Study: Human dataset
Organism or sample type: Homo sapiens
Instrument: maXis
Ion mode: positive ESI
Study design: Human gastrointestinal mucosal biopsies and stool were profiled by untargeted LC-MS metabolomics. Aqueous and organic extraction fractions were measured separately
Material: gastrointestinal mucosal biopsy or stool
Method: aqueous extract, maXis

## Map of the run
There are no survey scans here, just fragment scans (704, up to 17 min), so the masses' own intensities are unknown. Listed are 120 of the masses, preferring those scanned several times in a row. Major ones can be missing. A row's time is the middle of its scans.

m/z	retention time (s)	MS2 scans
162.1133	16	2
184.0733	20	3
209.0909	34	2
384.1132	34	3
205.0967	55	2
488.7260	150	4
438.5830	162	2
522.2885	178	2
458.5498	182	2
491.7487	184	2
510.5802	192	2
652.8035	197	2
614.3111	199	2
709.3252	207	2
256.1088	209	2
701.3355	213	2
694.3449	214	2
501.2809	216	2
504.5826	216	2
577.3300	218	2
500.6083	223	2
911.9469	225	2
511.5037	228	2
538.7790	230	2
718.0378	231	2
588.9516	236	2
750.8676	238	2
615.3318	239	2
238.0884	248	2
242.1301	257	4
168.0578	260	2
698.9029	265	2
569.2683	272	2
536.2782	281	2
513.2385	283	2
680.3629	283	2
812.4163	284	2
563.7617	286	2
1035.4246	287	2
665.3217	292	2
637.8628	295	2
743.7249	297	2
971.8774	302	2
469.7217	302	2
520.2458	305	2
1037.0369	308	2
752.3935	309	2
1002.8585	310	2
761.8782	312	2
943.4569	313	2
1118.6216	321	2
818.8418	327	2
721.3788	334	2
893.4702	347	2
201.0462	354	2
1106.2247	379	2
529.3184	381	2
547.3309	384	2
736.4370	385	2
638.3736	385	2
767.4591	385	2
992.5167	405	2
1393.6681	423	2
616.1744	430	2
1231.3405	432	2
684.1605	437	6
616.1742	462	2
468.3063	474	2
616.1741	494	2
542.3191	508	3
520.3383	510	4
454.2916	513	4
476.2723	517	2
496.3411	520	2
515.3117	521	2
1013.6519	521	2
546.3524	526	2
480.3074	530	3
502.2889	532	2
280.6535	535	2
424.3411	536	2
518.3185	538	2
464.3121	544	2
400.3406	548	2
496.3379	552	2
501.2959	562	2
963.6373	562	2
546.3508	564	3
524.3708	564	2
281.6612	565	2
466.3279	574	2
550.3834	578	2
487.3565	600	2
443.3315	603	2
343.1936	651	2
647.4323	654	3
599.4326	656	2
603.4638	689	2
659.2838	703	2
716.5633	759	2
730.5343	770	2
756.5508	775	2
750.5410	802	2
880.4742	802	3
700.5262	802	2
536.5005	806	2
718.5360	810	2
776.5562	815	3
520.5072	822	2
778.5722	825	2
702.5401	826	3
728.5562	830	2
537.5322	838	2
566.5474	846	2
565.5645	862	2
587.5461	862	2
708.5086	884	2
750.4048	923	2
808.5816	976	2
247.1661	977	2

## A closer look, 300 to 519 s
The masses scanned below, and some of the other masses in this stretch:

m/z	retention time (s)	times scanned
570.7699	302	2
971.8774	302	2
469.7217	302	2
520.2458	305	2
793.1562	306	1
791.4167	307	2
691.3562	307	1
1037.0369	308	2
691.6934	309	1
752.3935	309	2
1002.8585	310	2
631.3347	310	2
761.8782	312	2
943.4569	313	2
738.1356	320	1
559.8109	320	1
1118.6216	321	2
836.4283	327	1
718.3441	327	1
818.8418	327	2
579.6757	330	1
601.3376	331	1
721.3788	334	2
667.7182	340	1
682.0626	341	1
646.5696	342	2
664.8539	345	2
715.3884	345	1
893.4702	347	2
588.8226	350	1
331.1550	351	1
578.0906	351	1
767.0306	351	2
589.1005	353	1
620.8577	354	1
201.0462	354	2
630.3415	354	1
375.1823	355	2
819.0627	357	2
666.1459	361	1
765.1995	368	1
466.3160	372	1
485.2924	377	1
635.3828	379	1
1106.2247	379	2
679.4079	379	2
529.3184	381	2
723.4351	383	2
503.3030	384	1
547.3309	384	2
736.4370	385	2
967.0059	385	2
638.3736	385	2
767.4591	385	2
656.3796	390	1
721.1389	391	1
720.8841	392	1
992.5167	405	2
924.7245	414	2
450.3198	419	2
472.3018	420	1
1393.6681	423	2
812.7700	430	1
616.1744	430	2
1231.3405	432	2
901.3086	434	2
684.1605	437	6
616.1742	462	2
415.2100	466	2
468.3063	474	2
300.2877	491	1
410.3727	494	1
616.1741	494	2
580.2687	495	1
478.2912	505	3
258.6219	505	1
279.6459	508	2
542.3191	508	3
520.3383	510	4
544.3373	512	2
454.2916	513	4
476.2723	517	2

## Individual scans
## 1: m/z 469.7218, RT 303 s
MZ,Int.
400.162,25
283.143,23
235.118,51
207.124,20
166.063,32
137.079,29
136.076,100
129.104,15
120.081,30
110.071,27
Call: Small ions: 120.081 C8H10N+.

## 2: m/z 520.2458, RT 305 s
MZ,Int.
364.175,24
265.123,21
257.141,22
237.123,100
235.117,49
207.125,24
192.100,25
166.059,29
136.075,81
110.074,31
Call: Unknown.

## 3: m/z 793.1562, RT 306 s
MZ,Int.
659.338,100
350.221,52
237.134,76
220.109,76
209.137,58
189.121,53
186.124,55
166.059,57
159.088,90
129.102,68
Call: Not annotated.

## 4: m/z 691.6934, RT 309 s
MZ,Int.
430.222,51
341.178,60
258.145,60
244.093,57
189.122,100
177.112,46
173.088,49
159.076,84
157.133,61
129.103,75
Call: Small ions: 129.103 C6H13N2O+.

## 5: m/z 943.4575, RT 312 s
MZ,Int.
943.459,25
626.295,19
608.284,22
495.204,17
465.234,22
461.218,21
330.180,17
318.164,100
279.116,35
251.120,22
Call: Best ion formula, uncertain: C45H67N8O12S+. (p = 0.62)

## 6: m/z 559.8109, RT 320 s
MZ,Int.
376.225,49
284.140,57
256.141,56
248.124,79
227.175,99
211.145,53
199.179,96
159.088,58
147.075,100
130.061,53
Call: Small ions: 147.075 C5H11N2O3+.

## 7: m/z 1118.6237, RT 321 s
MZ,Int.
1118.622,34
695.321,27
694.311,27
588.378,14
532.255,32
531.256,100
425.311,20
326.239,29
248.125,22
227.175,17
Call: No confident match or formula.

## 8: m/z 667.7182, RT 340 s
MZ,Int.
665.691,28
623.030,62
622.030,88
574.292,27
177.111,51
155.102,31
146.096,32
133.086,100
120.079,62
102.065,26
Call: Small ions: 102.065 C3H8N3O+.

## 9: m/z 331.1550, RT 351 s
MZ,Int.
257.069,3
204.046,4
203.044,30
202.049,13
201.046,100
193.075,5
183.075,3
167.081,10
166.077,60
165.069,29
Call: Composition C19H24ClN2O+; not identified further. (p = 0.99). Class: Benzene and substituted derivatives.
Peaks:
  165.069 = C13H9+
  201.046 = C13H10Cl+

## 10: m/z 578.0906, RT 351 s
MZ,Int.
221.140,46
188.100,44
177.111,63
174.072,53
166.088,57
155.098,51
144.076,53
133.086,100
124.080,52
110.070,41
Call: Unassigned.

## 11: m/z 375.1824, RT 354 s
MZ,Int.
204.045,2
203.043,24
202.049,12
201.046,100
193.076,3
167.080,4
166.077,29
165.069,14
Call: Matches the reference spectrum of Hydroxyzine. Formula C21H27ClN2O2, ion [M+H]+, structure c1cccc(C(c2ccc(Cl)cc2)N2CCN(CCOCCO)CC2)c1. (Benzenoids / Benzene and substituted derivatives).
Peaks:
  165.069 = C13H9+
  193.076 = C13H9N2+

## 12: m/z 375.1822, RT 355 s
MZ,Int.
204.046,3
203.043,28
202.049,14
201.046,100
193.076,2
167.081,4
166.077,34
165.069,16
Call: Neutral formula C21H27ClN2O2 ([M+H]+); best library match Hydroxyzine, SMILES OCCOCCN1CCN(C(c2ccccc2)c2ccc(Cl)cc2)CC1. Isomers are not excluded.
Peaks:
  193.076 = C13H9N2+

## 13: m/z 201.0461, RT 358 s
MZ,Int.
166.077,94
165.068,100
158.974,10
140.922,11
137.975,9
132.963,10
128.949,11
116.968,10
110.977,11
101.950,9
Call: Best ion formula, uncertain: C13H10Cl+.

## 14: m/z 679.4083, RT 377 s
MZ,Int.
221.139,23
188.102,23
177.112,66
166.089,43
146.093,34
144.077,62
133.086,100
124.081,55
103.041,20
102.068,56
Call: [M+H]+ of C30H62O16; a weak lead is HO-PEG15-OH, OCCOCCOCCOCCOCCOCCOCCOCCOCCOCCOCCOCCOCCOCCOCCO or something close to it. The call may need more than this one scan. (p = 0.50).
Peaks:
  133.086 = C6H13O3+
  177.112 = C8H17O4+
  221.139 = C10H21O5+
Structure candidates for C30H62O16 [M+H]+, most likely first:
  HO-PEG15-OH, OCCOCCOCCOCCOCCOCCOCCOCCOCCOCCOCCOCCOCCOCCOCCO, p=0.33
  not listed, p=0.67

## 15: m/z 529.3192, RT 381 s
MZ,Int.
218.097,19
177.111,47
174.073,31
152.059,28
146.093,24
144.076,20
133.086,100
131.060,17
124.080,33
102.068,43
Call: Best ion formula, uncertain: C24H49O12+. Another ion of the same compound would help confirm this. Much of the strong signal is not assigned to this ion.

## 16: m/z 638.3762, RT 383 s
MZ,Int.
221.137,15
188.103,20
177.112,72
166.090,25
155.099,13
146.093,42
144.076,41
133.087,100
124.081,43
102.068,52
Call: Small ions: 144.076 C5H10N3O2+.

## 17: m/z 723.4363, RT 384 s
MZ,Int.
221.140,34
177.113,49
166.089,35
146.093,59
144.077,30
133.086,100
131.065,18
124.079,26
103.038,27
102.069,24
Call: Small ions: 103.038 C4H7O3+.

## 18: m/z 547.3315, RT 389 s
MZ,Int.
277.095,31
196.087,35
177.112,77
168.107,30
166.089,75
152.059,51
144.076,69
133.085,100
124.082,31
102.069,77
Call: Best ion formula, uncertain: C24H51O13+. This scan alone may not settle the call. Much of the strong signal is not assigned to this ion.

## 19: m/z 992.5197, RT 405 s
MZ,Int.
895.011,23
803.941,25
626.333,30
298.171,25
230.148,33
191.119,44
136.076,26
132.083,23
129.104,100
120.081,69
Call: Small ions: 129.104 C6H13N2O+, 120.081 C8H10N+.

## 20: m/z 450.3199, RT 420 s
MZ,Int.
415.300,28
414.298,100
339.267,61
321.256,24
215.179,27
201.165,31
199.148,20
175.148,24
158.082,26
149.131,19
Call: C26H43NO5, seen as [M+H]+. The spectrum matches glycodeoxycholic acid, CC(CCC(=O)NCC(=O)O)C1CCC2C3CCC4CC(O)CCC4(C)C3CC(O)C12C (MSI level 2). Class: Lipids and lipid-like molecules / Steroids and steroid derivatives.
Peaks:
  149.131 = C11H17+
  158.082 = C7H12NO3+
  175.148 = C13H19+
  199.148 = C15H19+
  201.165 = C15H21+
  215.179 = C16H23+
  321.256 = C24H33+
  339.267 = C24H35O+
  414.298 = C26H40NO3+

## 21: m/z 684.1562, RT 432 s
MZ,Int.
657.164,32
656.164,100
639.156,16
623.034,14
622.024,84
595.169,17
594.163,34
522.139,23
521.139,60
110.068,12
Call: Losses from the precursor: CO to 656.164.

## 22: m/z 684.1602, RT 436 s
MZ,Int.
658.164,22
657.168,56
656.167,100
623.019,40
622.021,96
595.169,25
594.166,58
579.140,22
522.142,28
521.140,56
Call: Losses from the precursor: CO to 656.167.

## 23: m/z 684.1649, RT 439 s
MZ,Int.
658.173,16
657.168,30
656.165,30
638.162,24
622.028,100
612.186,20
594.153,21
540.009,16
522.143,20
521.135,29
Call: Losses from the precursor: CH2O2 to 638.162.

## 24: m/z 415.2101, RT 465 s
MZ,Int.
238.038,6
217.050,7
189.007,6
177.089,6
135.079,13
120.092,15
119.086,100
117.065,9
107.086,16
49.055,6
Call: Ion C24H31O6+, likely [M+H]+ of C24H30O6; structure open. (p = 0.78).
Peaks:
  107.086 = C8H11+
  119.086 = C9H11+
  217.050 = C12H9O4+

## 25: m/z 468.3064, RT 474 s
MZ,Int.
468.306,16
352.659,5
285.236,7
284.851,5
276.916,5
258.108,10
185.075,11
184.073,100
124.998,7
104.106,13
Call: [M+H]+ of LPC 14:0, C22H46NO7P (rule-based lipid annotation). Branching and the place of the chain on the backbone are not determined.
Peaks:
  184.073 = C5H15NO4P+
  258.108 = C8H21NO6P+
  468.306 = precursor

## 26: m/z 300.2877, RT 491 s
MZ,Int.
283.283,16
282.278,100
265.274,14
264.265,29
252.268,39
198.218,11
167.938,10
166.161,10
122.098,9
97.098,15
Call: Composition C18H38NO2+; not identified further. (p = 1.00).
Peaks:
  122.098 = C8H12N+
  252.268 = C17H34N+
  282.278 = C18H36NO+

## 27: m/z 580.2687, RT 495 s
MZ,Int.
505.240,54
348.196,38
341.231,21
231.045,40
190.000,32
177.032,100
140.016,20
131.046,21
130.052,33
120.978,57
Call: Losses from the precursor: C2H5NO2 to 505.240.

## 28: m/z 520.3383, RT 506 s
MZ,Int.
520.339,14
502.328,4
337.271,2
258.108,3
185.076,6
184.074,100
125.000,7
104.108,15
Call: Level 3: LPC 18:2 | C26H50NO7P | [M+H]+.
Peaks:
  104.108 = C5H14NO+
  125.000 = C2H6O4P+
  184.074 = C5H15NO4P+
  502.328 = C26H49NO6P+
  520.339 = precursor

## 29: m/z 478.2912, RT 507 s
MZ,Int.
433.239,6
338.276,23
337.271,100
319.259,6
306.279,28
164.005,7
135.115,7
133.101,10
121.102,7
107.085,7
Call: LPE 18:2, C23H44NO7P, [M+H]+; lysophosphatidylethanolamine by its class-specific fragments.
Peaks:
  107.085 = C8H11+
  121.102 = C9H13+
  133.101 = C10H13+
  306.279 = C20H36NO+
  337.271 = C21H37O3+
  433.239 = C21H38O7P+

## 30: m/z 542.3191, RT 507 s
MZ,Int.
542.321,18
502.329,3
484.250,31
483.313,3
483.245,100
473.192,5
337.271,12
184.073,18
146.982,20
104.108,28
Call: Elutes with scan 28, and the two masses fit one molecule, C26H50NO7P, as [M+H]+ there and [M+Na]+ here. That would make the ion C26H50NNaO7P+.
Peaks:
  104.108 = C5H14NO+
  146.982 = C2H5NaO4P+
  337.271 = C19H38NaO3+
  483.245 = C23H41NaO7P+
  542.321 = precursor

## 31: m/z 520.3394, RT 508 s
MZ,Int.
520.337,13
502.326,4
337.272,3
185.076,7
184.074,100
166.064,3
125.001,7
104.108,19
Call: LPC 18:2, C26H50NO7P, [M+H]+; lysophosphatidylcholine by its class-specific fragments.
Peaks:
  104.108 = C5H14NO+
  125.001 = C2H6O4P+
  184.074 = C5H15NO4P+
  502.326 = C26H49NO6P+
  520.337 = precursor

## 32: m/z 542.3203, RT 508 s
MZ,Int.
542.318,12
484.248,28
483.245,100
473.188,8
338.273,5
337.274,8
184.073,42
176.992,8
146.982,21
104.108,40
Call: Elutes with scan 28, and the two masses fit one molecule, C26H50NO7P, as [M+H]+ there and [M+Na]+ here. The ion is then C26H50NNaO7P+.
Peaks:
  104.108 = C5H14NO+
  146.982 = C2H5NaO4P+
  176.992 = C3H7NaO5P+
  483.245 = C23H41NaO7P+
  542.318 = precursor

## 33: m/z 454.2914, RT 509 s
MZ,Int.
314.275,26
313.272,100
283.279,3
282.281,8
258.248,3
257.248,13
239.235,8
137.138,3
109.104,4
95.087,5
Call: lysophosphatidylethanolamine; LPE 16:0; C21H44NO7P; [M+H]+.
Peaks:
  257.248 = C16H33O2+
  282.281 = C18H36NO+
  313.272 = C19H37O3+

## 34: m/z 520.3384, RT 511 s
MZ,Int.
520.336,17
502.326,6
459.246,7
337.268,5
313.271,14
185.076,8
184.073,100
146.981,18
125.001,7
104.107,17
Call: Ion C26H51NO7P+, likely [M+H]+ of C26H50NO7P; structure open. (p = 0.99).
Peaks:
  104.107 = C5H14NO+
  125.001 = C2H6O4P+
  184.073 = C5H15NO4P+
  502.326 = C26H49NO6P+
  520.336 = precursor

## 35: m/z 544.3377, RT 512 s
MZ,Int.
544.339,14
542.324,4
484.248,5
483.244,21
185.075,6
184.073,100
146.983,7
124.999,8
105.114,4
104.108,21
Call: [M+H]+ of LPC 20:4, C28H50NO7P. (p = 0.92).
Peaks:
  104.108 = C5H14NO+
  124.999 = C2H6O4P+
  184.073 = C5H15NO4P+
  544.339 = precursor

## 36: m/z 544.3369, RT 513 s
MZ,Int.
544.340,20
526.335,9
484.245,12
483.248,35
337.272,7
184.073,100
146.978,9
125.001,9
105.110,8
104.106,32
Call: [M+H]+ of LPC 20:4, C28H50NO7P. (p = 0.91).
Peaks:
  104.106 = C5H14NO+
  125.001 = C2H6O4P+
  184.073 = C5H15NO4P+
  337.272 = C21H37O3+
  544.340 = precursor

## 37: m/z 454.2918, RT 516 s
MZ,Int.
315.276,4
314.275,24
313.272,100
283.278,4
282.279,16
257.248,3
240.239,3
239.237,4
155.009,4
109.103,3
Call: Fragments are those of a lysophosphatidylethanolamine. Mass fits LPE 16:0, C21H44NO7P, as [M+H]+.
Peaks:
  239.237 = C16H31O+
  282.279 = C18H36NO+
  313.272 = C19H37O3+

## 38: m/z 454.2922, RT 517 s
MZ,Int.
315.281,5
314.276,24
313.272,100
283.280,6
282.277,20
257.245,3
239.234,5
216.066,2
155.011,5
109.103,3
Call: LPE 16:0, C21H44NO7P, [M+H]+; lysophosphatidylethanolamine by its class-specific fragments.
Peaks:
  155.011 = C3H8O5P+
  282.277 = C18H36NO+
  313.272 = C19H37O3+

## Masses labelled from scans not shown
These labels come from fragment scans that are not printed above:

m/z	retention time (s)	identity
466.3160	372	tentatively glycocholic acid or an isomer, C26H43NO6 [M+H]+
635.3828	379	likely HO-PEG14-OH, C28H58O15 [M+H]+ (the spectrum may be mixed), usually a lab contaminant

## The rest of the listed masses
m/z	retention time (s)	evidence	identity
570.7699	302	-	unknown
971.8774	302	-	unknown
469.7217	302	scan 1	unknown
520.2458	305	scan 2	unknown
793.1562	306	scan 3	unknown
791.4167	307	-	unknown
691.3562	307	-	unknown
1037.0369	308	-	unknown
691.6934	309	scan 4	unknown
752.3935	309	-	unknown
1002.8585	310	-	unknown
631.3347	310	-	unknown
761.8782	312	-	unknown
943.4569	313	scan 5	tentatively C45H67N8O12S+
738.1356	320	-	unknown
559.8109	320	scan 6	unknown
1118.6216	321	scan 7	unknown
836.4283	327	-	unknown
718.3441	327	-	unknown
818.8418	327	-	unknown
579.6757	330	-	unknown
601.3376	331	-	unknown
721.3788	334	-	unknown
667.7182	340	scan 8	unknown
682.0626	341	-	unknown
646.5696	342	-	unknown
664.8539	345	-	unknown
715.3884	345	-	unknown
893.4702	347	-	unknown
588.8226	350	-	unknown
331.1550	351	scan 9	C19H24ClN2O+
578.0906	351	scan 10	unknown
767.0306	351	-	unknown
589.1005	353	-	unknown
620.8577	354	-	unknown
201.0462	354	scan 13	tentatively C13H10Cl+
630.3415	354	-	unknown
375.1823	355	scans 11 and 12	putatively Hydroxyzine, C21H27ClN2O2 [M+H]+
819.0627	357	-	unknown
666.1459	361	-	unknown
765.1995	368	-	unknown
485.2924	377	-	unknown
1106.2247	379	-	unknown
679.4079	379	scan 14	tentatively HO-PEG15-OH or an isomer, C30H62O16 [M+H]+, usually a lab contaminant
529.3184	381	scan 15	tentatively C24H49O12+ (the spectrum may be mixed)
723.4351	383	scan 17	unknown
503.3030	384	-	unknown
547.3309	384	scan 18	tentatively C24H51O13+ (the spectrum may be mixed)
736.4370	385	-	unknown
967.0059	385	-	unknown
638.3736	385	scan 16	unknown
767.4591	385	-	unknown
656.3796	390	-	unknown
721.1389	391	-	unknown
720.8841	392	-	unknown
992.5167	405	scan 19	unknown
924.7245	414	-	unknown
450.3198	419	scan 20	putatively glycodeoxycholic acid, C26H43NO5 [M+H]+
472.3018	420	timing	probably [M+Na]+ of the molecule that gives 450.3198 (putatively glycodeoxycholic acid)
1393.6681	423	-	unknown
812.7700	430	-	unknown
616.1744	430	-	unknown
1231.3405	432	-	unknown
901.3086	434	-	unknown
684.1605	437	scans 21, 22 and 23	unknown
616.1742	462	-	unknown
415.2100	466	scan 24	probably C24H30O6 [M+H]+
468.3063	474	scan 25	LPC 14:0, C22H46NO7P [M+H]+
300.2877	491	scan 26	C18H38NO2+
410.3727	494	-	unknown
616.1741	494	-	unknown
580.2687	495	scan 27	unknown
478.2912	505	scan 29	LPE 18:2, C23H44NO7P [M+H]+
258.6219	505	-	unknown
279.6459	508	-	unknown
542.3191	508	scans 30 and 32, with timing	probably [M+Na]+ of the molecule that gives 520.3383 (LPC 18:2)
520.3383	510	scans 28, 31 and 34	LPC 18:2, C26H50NO7P [M+H]+
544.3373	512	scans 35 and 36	LPC 20:4, C28H50NO7P [M+H]+
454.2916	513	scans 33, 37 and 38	LPE 16:0, C21H44NO7P [M+H]+
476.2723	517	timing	probably [M+Na]+ of the molecule that gives 454.2916 (LPE 16:0)

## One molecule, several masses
- At 419 s, 2 masses probably come from one molecule, putatively glycodeoxycholic acid (C26H43NO5): 450.3198 [M+H]+ and 472.3018 [M+Na]+.
- At 510 s, 2 masses probably come from one molecule, LPC 18:2 (C26H50NO7P): 520.3383 [M+H]+ and 542.3191 [M+Na]+.
- At 513 s, 2 masses probably come from one molecule, LPE 16:0 (C21H44NO7P): 454.2916 [M+H]+ and 476.2723 [M+Na]+.